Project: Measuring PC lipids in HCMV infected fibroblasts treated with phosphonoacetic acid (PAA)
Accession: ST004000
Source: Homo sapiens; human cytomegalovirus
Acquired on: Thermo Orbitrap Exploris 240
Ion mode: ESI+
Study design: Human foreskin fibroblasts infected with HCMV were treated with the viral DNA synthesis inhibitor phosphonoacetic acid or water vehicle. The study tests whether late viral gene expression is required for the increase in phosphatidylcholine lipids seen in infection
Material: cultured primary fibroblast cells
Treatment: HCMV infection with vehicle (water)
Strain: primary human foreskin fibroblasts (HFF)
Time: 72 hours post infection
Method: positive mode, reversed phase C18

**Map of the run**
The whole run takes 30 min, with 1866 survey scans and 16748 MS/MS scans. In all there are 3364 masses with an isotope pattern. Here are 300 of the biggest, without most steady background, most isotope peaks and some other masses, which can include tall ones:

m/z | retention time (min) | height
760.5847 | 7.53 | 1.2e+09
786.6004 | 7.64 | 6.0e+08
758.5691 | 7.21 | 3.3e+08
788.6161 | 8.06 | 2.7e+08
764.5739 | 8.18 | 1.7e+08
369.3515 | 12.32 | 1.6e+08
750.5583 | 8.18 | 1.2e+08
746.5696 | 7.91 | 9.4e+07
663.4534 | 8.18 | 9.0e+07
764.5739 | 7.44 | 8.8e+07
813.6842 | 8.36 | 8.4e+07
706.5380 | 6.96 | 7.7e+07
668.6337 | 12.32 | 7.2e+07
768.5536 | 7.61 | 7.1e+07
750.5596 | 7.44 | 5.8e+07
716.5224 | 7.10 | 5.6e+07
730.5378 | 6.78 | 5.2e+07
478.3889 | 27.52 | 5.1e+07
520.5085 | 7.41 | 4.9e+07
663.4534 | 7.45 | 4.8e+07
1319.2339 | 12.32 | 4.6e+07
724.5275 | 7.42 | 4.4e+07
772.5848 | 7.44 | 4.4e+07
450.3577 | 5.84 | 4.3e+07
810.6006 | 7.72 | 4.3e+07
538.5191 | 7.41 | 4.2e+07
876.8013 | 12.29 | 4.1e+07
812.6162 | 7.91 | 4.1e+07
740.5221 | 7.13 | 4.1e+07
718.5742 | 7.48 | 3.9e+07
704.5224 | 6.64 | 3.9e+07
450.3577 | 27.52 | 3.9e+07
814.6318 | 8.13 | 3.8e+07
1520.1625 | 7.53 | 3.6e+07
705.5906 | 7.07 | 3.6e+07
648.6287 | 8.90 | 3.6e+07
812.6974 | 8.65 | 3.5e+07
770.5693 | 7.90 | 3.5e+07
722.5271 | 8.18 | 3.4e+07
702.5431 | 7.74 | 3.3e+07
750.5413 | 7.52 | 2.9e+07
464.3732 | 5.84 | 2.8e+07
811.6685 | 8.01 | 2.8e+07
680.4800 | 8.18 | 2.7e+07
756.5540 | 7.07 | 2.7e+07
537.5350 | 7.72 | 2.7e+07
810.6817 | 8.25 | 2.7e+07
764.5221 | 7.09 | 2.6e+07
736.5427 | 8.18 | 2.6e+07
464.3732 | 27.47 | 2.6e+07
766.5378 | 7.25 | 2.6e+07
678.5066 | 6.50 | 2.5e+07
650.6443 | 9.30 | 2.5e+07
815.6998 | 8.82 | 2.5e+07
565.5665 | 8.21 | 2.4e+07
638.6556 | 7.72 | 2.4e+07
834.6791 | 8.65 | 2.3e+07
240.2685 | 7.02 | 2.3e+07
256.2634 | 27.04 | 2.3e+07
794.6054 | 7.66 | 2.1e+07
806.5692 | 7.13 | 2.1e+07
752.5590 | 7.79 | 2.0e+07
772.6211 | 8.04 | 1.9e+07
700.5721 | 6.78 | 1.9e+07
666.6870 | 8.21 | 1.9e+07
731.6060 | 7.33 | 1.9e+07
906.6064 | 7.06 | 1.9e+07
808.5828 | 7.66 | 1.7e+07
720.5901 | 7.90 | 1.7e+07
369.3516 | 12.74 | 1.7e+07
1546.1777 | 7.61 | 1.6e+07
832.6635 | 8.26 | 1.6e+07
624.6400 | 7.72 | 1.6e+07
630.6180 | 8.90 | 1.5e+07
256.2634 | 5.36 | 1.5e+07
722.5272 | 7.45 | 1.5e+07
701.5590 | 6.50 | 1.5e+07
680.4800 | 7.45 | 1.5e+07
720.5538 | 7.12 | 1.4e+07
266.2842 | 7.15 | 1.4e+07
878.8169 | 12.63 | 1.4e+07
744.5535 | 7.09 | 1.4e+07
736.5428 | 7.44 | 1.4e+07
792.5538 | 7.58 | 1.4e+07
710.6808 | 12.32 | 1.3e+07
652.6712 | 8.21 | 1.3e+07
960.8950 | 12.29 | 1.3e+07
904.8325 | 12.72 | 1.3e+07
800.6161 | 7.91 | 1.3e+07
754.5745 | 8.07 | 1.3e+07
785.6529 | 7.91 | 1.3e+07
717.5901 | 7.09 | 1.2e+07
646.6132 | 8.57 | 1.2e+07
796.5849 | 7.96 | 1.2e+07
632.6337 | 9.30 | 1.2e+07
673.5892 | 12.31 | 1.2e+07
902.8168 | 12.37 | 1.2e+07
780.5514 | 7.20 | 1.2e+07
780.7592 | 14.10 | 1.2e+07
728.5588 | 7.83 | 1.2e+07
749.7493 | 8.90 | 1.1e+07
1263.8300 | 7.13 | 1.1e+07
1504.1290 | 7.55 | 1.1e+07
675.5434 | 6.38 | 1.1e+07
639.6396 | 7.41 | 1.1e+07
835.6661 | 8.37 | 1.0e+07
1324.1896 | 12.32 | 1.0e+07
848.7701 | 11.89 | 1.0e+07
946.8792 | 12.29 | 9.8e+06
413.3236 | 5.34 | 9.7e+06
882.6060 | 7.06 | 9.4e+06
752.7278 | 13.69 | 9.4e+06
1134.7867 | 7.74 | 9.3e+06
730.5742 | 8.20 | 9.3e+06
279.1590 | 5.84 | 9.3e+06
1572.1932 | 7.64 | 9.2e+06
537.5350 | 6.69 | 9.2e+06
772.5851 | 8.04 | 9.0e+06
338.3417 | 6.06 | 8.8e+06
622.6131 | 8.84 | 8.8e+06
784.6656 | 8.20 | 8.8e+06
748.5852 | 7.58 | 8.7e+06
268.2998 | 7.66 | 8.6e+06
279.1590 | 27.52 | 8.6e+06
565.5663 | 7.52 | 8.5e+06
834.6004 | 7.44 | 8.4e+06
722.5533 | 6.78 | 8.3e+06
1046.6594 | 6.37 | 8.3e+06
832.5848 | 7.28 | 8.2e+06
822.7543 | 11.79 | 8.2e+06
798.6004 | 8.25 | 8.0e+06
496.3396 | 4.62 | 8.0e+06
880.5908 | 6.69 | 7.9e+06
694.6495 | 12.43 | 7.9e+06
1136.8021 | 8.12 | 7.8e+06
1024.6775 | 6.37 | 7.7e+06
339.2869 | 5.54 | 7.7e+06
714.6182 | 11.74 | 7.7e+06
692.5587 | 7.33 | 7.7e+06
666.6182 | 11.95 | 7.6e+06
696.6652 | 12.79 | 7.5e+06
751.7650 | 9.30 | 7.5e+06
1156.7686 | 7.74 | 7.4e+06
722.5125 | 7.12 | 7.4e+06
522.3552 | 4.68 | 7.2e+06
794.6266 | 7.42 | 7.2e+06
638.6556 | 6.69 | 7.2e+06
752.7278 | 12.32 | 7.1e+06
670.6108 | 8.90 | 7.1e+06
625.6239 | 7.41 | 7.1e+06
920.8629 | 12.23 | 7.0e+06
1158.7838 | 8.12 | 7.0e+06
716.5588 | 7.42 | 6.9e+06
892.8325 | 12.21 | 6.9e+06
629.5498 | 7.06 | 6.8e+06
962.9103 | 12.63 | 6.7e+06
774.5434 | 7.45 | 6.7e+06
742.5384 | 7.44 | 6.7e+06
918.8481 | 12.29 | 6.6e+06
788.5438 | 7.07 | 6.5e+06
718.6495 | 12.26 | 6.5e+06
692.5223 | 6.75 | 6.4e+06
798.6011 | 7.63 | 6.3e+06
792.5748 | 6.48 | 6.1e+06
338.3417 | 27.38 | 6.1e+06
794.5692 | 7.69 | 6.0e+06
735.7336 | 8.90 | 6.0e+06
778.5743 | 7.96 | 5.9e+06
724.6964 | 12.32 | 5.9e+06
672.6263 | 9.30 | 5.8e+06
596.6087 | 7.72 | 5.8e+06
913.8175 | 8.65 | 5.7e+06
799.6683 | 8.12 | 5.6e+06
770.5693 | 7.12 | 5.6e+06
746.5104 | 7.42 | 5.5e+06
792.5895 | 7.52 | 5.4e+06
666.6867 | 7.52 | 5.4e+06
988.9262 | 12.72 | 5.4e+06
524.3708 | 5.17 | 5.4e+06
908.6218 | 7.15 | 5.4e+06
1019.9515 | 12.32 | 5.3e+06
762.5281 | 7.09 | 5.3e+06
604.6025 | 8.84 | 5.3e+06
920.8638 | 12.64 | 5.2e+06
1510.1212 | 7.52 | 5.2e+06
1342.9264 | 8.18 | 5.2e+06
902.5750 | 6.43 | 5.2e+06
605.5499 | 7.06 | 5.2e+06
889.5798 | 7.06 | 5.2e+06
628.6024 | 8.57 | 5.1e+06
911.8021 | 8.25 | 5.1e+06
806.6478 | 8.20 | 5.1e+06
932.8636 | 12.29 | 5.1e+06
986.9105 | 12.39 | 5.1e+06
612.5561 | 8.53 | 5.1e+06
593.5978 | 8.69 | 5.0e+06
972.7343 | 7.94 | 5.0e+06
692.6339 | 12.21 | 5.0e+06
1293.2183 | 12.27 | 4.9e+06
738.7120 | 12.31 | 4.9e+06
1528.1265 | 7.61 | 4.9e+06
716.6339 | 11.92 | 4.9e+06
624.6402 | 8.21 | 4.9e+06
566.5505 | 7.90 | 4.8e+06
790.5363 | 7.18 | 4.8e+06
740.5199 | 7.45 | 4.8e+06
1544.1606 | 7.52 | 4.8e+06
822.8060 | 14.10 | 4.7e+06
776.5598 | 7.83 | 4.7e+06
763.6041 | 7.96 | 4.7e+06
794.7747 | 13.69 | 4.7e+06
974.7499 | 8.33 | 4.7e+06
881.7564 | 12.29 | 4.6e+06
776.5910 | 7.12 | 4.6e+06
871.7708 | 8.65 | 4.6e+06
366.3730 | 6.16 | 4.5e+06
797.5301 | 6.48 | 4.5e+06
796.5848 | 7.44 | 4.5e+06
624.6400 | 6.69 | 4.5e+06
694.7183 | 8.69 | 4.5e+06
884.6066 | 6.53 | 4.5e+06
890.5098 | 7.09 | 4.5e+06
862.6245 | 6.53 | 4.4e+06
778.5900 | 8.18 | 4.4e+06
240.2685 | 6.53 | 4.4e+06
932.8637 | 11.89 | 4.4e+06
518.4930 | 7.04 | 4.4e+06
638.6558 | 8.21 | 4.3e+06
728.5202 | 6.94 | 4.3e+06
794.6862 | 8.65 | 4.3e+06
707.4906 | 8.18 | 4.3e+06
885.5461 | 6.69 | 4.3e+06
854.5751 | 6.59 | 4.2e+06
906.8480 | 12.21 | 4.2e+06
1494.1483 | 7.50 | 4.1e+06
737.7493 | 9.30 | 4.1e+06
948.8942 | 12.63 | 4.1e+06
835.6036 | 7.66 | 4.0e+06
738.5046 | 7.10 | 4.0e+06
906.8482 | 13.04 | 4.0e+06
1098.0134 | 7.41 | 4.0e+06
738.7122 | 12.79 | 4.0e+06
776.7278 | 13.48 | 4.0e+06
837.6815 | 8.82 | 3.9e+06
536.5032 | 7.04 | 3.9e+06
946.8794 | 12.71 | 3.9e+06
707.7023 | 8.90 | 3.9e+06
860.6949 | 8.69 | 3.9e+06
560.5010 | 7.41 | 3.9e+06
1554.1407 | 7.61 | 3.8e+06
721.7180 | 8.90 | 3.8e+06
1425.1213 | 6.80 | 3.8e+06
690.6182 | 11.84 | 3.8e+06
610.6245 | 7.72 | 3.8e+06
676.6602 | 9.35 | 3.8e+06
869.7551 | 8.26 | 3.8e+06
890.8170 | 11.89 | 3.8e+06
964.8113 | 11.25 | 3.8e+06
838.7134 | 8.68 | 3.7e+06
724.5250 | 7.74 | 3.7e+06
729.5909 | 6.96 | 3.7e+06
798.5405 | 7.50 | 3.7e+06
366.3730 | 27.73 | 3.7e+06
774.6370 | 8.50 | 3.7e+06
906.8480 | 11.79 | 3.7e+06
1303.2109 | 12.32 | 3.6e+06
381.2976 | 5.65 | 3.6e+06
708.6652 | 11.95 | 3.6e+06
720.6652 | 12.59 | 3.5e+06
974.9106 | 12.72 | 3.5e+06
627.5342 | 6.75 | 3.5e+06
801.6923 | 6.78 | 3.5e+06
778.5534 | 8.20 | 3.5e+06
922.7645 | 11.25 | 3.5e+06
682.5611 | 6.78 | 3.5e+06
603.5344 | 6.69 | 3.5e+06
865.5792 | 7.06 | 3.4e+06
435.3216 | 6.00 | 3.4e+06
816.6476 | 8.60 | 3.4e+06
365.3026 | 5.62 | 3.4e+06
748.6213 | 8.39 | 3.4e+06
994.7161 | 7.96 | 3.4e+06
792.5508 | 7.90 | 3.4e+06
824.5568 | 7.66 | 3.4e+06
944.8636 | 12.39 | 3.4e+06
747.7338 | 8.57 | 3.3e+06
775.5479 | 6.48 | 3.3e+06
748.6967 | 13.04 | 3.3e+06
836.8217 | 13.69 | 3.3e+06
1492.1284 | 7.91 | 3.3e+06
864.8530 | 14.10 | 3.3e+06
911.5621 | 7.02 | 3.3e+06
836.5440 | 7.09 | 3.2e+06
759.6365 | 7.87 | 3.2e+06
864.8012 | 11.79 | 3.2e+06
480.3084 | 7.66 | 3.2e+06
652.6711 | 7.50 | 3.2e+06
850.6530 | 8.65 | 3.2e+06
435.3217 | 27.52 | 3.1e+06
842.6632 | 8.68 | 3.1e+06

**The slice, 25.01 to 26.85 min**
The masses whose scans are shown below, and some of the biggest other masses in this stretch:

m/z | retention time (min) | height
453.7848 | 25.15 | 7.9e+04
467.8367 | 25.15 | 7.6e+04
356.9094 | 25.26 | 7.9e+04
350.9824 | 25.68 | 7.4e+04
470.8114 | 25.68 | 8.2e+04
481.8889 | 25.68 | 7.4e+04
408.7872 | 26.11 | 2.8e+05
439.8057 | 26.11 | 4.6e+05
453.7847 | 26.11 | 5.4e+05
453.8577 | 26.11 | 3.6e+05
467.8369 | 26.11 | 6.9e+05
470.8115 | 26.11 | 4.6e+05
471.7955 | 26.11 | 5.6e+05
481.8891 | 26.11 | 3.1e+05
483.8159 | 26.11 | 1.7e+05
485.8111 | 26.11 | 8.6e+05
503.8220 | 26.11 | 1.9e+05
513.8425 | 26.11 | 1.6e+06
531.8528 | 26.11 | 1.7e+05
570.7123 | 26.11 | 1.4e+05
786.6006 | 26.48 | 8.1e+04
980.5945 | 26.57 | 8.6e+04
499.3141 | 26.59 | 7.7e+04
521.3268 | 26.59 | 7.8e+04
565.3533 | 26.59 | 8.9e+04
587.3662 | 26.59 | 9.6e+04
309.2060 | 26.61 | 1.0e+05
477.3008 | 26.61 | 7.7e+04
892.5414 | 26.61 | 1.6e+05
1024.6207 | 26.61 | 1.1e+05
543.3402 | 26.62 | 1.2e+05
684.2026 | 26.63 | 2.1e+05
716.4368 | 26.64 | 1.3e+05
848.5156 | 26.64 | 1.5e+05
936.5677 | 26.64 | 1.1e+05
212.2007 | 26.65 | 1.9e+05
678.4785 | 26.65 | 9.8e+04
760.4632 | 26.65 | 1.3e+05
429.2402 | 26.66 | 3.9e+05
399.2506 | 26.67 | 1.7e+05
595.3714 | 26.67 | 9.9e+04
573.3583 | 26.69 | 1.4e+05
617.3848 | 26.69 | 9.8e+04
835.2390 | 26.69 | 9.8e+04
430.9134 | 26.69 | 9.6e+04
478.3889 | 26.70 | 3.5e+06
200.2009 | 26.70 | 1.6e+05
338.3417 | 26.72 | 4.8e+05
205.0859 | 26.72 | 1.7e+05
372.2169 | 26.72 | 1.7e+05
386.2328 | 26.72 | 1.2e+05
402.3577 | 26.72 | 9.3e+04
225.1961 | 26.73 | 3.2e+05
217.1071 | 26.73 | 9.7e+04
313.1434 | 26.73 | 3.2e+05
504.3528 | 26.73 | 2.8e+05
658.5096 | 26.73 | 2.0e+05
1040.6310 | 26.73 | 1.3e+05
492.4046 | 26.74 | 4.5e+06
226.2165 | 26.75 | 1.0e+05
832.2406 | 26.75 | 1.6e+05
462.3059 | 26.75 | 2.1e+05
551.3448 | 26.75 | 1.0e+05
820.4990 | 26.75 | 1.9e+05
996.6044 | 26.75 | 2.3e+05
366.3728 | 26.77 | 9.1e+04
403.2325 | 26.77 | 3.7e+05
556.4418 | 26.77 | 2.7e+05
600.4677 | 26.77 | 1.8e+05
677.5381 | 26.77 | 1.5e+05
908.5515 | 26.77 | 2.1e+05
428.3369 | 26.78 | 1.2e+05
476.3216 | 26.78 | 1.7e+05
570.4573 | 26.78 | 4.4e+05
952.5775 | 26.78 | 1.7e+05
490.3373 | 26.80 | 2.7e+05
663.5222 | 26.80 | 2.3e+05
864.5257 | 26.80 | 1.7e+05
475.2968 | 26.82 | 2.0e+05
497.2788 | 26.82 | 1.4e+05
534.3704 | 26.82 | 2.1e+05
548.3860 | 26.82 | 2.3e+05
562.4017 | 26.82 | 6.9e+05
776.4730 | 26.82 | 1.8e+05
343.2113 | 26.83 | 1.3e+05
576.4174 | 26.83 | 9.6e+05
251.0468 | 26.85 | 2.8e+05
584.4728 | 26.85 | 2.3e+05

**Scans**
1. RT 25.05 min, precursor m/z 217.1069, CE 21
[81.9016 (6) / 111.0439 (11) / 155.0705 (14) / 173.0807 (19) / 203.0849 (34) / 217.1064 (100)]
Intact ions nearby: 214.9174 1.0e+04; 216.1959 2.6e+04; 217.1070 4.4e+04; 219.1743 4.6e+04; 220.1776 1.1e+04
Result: Best ion formula, uncertain: C10H17O5+. The call may need more than this one scan.
Peaks: 111.0439 C6H7O2+; 155.0705 C8H11O3+; 173.0807 C8H13O4+; 217.1064 C10H17O5+ precursor
Candidates, with the chance of each: bis(2-hydroxyethyl) hexanedioate, O=C(CCCCC(=O)OCCO)OCCO as [M+H-H2O]+ 10%; Lactone G (AA-DEG), O=C1CCCCC(=O)OCCOCCO1 as [M+H]+ 10%; 6-[2-(2-hydroxyethoxy)ethoxy]-6-oxohexanoic acid, O=C(O)CCCCC(=O)OCCOCCO as [M+H-H2O]+ 7%; something else 73%

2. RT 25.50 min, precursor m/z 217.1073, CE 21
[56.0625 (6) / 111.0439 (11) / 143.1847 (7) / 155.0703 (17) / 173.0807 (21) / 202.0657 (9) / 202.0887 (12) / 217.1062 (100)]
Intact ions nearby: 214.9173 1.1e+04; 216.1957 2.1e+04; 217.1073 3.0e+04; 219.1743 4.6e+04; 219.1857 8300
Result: Best ion formula, uncertain: C10H17O5+. The call may need more than this one scan.
Peaks: 111.0439 C6H7O2+; 155.0703 C8H11O3+; 173.0807 C8H13O4+; 217.1062 C10H17O5+ precursor
Candidates, with the chance of each: bis(2-hydroxyethyl) hexanedioate, O=C(CCCCC(=O)OCCO)OCCO as [M+H-H2O]+ 10%; Lactone G (AA-DEG), O=C1CCCCC(=O)OCCOCCO1 as [M+H]+ 10%; 6-[2-(2-hydroxyethoxy)ethoxy]-6-oxohexanoic acid, O=C(O)CCCCC(=O)OCCOCCO as [M+H-H2O]+ 7%; something else 73%

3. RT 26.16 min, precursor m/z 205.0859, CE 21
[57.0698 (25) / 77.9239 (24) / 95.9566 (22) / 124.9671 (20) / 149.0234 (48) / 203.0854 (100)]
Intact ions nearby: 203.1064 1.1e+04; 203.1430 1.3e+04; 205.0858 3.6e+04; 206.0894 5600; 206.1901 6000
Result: Best ion formula, uncertain: C12H13O3+.

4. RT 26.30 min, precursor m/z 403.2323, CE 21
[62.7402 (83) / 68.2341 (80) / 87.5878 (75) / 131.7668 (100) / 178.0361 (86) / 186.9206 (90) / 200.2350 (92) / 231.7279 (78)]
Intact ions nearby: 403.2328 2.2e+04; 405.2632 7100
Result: Composition C20H35O8+; not identified further. This scan alone may not settle the call. Much of the strong signal is not assigned to this ion.

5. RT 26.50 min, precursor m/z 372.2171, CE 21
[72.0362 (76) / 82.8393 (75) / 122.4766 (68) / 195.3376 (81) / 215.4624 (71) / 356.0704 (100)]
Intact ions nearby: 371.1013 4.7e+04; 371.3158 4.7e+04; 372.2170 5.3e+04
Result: Best ion formula, uncertain: C22H30NO4+. This scan alone may not settle the call. Much of the strong signal is not assigned to this ion.

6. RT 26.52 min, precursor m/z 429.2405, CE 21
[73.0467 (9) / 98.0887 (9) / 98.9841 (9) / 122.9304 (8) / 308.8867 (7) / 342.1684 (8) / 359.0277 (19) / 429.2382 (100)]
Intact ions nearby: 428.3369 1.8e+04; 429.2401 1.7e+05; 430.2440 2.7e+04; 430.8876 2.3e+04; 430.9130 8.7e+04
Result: Likely siloxane background ion. This scan alone may not settle the call.

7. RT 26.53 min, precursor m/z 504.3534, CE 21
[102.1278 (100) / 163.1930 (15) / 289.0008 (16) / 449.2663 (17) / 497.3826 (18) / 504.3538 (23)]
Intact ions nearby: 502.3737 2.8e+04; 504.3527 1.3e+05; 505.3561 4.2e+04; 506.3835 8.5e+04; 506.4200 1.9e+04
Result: Formula candidates: C26H50NO8+, score 0.10.

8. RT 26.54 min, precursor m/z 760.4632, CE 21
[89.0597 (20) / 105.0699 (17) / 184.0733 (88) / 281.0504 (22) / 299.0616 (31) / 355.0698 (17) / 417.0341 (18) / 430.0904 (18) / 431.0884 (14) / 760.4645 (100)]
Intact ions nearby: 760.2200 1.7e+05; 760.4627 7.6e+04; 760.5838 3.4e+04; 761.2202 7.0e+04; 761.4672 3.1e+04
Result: Not annotated. The spectrum may be mixed.

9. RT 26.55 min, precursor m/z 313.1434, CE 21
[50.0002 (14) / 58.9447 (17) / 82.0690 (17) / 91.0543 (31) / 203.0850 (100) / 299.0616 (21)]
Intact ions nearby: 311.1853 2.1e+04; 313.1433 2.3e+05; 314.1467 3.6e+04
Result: Composition C19H21O4+; not identified further.
Peaks: 91.0543 C7H7+; 203.0850 C16H11+

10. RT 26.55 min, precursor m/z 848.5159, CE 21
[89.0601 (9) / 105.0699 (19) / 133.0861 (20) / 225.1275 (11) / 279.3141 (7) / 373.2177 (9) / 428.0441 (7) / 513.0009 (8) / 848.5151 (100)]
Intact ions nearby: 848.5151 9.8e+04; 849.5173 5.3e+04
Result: Best ion formula, uncertain: C46H74NO13+. This scan alone may not settle the call.
Peaks: 105.0699 C8H9+; 225.1275 C16H17O+; 848.5151 C46H74NO13+ precursor

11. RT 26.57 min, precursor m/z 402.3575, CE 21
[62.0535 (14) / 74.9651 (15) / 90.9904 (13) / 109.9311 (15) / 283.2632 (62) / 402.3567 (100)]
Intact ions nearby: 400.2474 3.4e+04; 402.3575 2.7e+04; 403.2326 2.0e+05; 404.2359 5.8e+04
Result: Best ion formula, uncertain: C23H48NO4+. This scan alone may not settle the call.
Peaks: 283.2632 C18H35O2+; 402.3567 C23H48NO4+ precursor

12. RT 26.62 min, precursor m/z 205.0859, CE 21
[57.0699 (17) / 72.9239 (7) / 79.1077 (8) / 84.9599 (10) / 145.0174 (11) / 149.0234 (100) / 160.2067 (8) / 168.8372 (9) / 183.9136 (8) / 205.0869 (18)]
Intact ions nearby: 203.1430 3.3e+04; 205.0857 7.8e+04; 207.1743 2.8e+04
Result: Composition C12H13O3+; not identified further.
Peaks: 57.0699 C4H9+; 149.0234 C8H5O3+; 205.0869 C12H13O3+ precursor

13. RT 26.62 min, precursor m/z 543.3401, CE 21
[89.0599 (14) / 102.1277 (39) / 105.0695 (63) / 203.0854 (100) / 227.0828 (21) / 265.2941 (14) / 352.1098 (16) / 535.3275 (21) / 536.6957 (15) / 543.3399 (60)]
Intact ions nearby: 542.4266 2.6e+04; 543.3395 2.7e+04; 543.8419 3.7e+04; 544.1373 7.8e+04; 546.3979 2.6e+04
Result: No annotation. The spectrum may be mixed.

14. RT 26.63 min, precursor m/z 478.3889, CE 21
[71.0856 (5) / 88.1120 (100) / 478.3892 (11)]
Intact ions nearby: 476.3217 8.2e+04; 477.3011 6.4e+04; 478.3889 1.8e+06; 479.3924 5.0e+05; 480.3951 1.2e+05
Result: Composition C29H52NO4+; not identified further.
Peaks: 71.0856 C5H11+; 88.1120 C5H14N+; 478.3892 C29H52NO4+ precursor

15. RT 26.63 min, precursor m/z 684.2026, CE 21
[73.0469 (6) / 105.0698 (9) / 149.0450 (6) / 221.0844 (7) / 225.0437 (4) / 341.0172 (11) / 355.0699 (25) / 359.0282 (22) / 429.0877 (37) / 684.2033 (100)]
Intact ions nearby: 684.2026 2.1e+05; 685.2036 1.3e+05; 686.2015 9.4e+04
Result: Likely siloxane background ion.

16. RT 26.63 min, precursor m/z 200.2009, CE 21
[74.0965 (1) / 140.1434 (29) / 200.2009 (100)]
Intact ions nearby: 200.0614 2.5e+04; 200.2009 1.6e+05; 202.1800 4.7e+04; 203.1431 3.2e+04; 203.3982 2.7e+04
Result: Ion C12H26NO+, likely [M+H]+ of C12H25NO; structure open.
Peaks: 74.0965 C4H12N+; 140.1434 C9H18N+; 200.2009 C12H26NO+ precursor

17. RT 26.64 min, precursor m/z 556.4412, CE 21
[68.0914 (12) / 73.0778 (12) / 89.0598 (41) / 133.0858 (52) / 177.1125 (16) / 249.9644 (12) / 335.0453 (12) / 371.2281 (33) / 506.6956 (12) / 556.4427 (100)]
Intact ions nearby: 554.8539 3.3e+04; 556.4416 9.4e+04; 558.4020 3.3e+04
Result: [M+NH4]+ of C28H58O9; probably Octaethylene glycol monododecyl ether, CCCCCCCCCCCCOCCOCCOCCOCCOCCOCCOCCOCCO or a near isomer. Likely class: Organooxygen compounds.
Peaks: 89.0598 C4H9O2+; 133.0858 C6H13O3+; 177.1125 C8H17O4+; 371.2281 C16H35O9+; 556.4427 C28H62NO9+ precursor

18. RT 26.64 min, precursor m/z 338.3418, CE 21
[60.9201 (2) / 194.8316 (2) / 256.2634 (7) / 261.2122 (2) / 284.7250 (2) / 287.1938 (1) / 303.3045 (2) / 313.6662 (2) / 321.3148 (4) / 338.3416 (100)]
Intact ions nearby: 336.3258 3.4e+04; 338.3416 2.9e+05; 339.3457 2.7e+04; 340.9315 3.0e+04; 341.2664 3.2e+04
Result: Best ion formula, uncertain: C22H44NO+.

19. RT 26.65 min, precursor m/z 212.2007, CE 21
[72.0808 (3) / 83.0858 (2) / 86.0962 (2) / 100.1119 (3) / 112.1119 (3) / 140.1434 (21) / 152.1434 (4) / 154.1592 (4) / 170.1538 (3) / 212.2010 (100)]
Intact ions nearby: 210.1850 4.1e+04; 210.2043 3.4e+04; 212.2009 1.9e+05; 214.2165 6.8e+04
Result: Composition C13H26NO+; not identified further.
Peaks: 72.0808 C4H10N+; 83.0858 C6H11+; 86.0962 C5H12N+; 100.1119 C6H14N+; 112.1119 C7H14N+; 140.1434 C9H18N+; 152.1434 C10H18N+; 154.1592 C10H20N+; 170.1538 C10H20NO+; 212.2010 C13H26NO+ precursor

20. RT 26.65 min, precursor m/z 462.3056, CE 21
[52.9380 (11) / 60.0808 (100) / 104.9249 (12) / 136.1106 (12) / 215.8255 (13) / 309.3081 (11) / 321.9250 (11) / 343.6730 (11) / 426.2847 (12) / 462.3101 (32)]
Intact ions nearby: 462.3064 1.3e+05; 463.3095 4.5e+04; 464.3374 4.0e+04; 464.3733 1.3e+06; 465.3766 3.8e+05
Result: Losses from the precursor: 2 H2O to 426.2847. Formula candidates: C23H44NO8+, score 0.09.

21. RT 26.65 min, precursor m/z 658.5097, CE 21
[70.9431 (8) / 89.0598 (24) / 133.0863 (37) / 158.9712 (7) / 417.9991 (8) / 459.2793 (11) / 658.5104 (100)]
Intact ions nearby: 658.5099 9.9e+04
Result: Ion C33H72NO11+, likely [M+NH4]+ of C33H68O11; structure open.
Peaks: 89.0598 C4H9O2+; 133.0863 C6H13O3+; 459.2793 C20H43O11+; 658.5104 C33H72NO11+ precursor
Candidates for C33H68O11 [M+NH4]+, with the chance of each: C13-Alcohol-10-ethoxylate, CCCCCCCCCCCCCOCCOCCOCCOCCOCCOCCOCCOCCOCCOCCO 20%; CCCCCCCCCCCC(C)OCCOCCOCCOCCOCCOCCOCCOCCOCCOCCO 20%; CC(C)CCCCCCCCCCOCCOCCOCCOCCOCCOCCOCCOCCOCCOCCO 5%; something else 55%

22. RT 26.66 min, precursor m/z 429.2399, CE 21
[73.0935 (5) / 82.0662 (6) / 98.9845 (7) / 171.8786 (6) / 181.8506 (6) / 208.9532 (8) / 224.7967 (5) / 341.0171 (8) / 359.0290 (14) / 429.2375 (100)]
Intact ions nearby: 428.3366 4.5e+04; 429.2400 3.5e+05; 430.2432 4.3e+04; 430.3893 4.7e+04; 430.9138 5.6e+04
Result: Likely siloxane background ion. This scan alone may not settle the call.

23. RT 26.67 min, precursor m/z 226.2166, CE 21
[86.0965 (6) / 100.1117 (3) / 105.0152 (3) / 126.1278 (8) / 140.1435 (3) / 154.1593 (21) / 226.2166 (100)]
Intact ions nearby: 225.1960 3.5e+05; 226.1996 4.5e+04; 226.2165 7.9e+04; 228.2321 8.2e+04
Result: Composition C14H28NO+; not identified further.
Peaks: 86.0965 C5H12N+; 100.1117 C6H14N+; 126.1278 C8H16N+; 140.1435 C9H18N+; 154.1593 C10H20N+; 226.2166 C14H28NO+ precursor

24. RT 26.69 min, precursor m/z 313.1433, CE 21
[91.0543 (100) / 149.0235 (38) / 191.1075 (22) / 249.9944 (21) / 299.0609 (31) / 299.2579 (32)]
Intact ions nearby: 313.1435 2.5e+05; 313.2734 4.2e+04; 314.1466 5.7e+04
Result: [M+H]+ of C19H20O4; probably Benzyl butyl phthalate, CCCCOC(=O)c1ccccc1C(=O)OCc1ccccc1 or a near isomer.
Peaks: 91.0543 C7H7+; 149.0235 C8H5O3+; 191.1075 C12H15O2+

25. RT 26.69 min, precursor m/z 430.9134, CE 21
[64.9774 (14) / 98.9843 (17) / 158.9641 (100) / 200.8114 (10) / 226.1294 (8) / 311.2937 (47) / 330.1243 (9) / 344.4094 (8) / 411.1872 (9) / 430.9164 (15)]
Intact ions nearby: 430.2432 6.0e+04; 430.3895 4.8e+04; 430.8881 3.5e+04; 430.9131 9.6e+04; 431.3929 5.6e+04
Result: Likely salt cluster ion. The spectrum may be mixed.

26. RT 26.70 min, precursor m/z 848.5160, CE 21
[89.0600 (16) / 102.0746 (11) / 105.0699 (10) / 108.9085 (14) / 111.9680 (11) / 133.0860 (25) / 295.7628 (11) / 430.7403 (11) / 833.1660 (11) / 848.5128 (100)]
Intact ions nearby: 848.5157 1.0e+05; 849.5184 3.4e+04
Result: Best ion formula, uncertain: C46H74NO13+. This scan alone may not settle the call.

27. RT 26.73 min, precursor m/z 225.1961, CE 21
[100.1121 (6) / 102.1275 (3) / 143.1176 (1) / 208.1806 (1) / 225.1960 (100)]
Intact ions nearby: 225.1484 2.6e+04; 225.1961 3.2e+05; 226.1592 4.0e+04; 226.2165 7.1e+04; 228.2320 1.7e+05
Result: C13H24N2O, seen as [M+H]+; assigned to Dicyclohexylurea, O=C(NC1CCCCC1)NC1CCCCC1.
Peaks: 100.1121 C6H14N+ (piece *NC1CCCCC1); 102.1275 C6H16N+; 143.1176 C7H15N2O+ (piece *NC(=O)NC1CCCCC1); 225.1960 C13H25N2O+ precursor
Candidates for C13H24N2O [M+H]+, with the chance of each: Dicyclohexylurea, O=C(NC1CCCCC1)NC1CCCCC1 92%; something else 8%

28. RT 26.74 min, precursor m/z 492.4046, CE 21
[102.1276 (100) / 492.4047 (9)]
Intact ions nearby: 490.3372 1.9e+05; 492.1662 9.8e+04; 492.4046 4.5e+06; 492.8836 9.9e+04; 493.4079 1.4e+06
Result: [M+H]+ of C30H53NO4; best candidate, uncertain: CCCCCCNC(=O)CCC(C)C1CCC2C3C(O)CC4CC(O)CCC4(C)C3CC(O)C12C.
Peaks: 102.1276 C6H16N+; 492.4047 C30H54NO4+ precursor
Candidates for C30H53NO4 [M+H]+, with the chance of each: CCCCCCNC(=O)CCC(C)C1CCC2C3C(O)CC4CC(O)CCC4(C)C3CC(O)C12C 51%; CCCCCCNC(=O)CCC(C)C1CCC2C3C(O)C(O)C4CC(O)CCC4(C)C3CCC12C (in silico) 4%; something else 45%

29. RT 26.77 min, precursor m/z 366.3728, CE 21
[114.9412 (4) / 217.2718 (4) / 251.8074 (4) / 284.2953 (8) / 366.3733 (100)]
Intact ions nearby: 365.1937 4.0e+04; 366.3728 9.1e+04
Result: Best ion formula, uncertain: C24H48NO+.

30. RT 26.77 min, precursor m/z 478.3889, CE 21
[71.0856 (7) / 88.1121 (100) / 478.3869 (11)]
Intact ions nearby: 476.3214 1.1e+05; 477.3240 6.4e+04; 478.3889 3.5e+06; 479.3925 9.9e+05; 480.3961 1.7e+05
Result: Best ion formula, uncertain: C29H52NO4+.
Peaks: 71.0856 C5H11+; 88.1121 C5H14N+; 478.3869 C29H52NO4+ precursor

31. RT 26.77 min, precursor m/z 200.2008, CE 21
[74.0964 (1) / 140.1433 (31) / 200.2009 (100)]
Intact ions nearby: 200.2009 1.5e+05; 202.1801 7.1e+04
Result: Ion C12H26NO+, likely [M+H]+ of C12H25NO; structure open.
Peaks: 74.0964 C4H12N+; 140.1433 C9H18N+; 200.2009 C12H26NO+ precursor

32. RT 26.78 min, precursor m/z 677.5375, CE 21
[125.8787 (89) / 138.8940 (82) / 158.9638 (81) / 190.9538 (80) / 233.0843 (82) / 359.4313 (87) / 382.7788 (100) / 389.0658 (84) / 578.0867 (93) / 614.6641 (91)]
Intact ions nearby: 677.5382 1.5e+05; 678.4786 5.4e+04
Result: Likely inorganic or metal-containing ion.

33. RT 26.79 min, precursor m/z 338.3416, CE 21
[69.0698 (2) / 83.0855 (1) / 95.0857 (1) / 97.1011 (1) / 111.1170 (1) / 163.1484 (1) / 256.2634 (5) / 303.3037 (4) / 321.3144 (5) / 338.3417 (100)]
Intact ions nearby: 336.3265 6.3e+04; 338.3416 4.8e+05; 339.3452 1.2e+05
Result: Ion C22H44NO+, likely [M+H]+ of C22H43NO; structure open.
Peaks: 69.0698 C5H9+; 83.0855 C6H11+; 95.0857 C7H11+; 97.1011 C7H13+; 111.1170 C8H15+; 163.1484 C12H19+; 256.2634 C16H34NO+; 303.3037 C22H39+; 321.3144 C22H41O+; 338.3417 C22H44NO+ precursor

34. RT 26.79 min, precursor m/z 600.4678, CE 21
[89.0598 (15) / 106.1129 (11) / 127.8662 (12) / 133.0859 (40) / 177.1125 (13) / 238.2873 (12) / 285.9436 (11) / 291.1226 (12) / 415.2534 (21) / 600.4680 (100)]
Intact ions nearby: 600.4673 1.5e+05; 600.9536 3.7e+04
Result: Composition C30H66NO10+; not identified further.
Peaks: 89.0598 C4H9O2+; 133.0859 C6H13O3+; 177.1125 C8H17O4+; 415.2534 C18H39O10+; 600.4680 C30H66NO10+ precursor

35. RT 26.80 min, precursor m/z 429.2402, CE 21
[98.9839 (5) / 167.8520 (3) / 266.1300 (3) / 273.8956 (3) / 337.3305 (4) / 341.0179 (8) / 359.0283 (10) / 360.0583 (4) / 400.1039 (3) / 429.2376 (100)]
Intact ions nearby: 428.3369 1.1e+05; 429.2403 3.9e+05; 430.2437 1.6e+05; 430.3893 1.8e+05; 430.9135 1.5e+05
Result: Likely siloxane background ion. This scan alone may not settle the call.

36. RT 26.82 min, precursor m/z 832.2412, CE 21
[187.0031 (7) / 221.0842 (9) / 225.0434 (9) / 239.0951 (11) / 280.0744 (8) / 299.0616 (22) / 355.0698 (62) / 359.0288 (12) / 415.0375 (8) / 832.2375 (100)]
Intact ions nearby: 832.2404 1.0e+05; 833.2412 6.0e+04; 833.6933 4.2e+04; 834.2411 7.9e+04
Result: Likely siloxane background ion.

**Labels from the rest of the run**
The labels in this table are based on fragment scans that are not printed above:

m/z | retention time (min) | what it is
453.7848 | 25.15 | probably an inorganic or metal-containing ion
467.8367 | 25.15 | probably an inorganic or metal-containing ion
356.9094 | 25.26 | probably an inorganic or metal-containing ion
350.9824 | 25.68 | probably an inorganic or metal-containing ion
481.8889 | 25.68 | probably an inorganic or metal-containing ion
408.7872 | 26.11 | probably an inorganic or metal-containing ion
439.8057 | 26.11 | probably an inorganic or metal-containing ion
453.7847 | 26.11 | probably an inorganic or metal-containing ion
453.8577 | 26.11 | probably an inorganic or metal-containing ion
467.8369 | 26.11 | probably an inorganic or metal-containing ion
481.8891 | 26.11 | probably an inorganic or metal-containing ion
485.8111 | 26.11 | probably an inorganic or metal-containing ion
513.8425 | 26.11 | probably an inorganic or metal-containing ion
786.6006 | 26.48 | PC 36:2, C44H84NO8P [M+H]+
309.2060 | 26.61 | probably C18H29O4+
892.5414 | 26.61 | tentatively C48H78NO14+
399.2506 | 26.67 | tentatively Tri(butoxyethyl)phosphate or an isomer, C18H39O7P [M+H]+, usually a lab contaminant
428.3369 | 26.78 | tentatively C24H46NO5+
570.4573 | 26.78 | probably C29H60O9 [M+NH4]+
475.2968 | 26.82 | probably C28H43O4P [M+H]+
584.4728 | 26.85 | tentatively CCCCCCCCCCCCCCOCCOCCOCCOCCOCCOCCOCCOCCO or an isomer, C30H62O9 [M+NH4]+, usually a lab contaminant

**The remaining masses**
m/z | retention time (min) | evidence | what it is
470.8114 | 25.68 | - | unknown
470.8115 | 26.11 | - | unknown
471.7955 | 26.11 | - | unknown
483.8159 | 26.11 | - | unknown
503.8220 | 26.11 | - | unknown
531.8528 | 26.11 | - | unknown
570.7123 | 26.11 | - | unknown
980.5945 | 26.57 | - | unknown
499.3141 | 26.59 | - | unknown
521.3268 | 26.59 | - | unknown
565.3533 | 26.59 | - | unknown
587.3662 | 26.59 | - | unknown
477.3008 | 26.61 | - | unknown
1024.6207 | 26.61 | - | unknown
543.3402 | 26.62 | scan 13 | unknown
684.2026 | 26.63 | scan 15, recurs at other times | probably a siloxane background ion (perhaps background, or a peak's tail)
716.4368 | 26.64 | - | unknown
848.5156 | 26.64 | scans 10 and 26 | tentatively C46H74NO13+
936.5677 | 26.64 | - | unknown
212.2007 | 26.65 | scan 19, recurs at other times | C13H26NO+ (perhaps background, or a peak's tail)
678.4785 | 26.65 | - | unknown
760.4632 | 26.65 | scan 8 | unknown
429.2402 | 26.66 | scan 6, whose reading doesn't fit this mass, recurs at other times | unknown (perhaps background, or a peak's tail)
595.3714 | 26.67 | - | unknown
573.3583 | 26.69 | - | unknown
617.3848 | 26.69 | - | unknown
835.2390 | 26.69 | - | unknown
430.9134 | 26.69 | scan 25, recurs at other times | probably a salt cluster ion (perhaps background, or a peak's tail)
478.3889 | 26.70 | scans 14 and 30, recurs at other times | C29H52NO4+ (perhaps background, or a peak's tail)
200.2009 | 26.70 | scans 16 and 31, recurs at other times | probably C12H25NO [M+H]+ (perhaps background, or a peak's tail)
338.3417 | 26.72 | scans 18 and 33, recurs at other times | probably C22H43NO [M+H]+ (perhaps background, or a peak's tail)
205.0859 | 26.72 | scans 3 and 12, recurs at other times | tentatively C12H13O3+ (perhaps background, or a peak's tail)
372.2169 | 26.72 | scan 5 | tentatively C22H30NO4+ (the spectrum may be mixed)
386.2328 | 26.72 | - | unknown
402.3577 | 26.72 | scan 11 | tentatively C23H48NO4+
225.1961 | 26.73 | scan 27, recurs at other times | Dicyclohexylurea, C13H24N2O [M+H]+, usually a lab contaminant (perhaps background, or a peak's tail)
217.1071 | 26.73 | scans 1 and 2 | tentatively C10H17O5+
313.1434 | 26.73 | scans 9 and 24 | likely Benzyl butyl phthalate or an isomer, C19H20O4 [M+H]+, usually a lab contaminant
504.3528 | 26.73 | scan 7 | unknown
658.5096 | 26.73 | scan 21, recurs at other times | probably C33H68O11 [M+NH4]+ (perhaps background, or a peak's tail)
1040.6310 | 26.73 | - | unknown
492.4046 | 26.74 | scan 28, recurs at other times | tentatively CCCCCCNC(=O)CCC(C)C1CCC2C3C(O)CC4CC(O)CCC4(C)C3CC(O)C12C, C30H53NO4 [M+H]+ (perhaps background, or a peak's tail)
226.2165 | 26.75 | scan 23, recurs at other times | C14H28NO+ (perhaps background, or a peak's tail)
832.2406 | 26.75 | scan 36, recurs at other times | probably a siloxane background ion (perhaps background, or a peak's tail)
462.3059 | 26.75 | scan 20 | unknown
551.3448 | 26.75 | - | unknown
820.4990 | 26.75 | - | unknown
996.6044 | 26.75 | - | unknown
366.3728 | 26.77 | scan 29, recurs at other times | tentatively C24H48NO+ (perhaps background, or a peak's tail)
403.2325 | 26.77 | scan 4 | probably C20H35O8+ (the spectrum may be mixed)
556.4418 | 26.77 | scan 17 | likely Octaethylene glycol monododecyl ether or an isomer, C28H58O9 [M+NH4]+, usually a lab contaminant
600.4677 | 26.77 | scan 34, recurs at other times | C30H66NO10+ (perhaps background, or a peak's tail)
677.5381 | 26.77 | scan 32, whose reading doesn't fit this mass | unknown
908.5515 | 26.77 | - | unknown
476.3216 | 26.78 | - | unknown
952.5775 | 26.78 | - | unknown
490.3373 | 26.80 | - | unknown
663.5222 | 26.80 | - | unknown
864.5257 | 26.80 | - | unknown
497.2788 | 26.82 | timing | probably [M+Na]+ of the molecule that gives 475.2968 (C28H43O4P)
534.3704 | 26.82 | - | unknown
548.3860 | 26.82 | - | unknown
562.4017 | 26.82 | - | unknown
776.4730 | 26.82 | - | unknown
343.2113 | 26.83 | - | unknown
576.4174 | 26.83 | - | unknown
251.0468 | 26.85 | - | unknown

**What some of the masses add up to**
- At 26.82 min, 2 masses probably come from one molecule, C28H43O4P: 475.2968 [M+H]+ and 497.2788 [M+Na]+.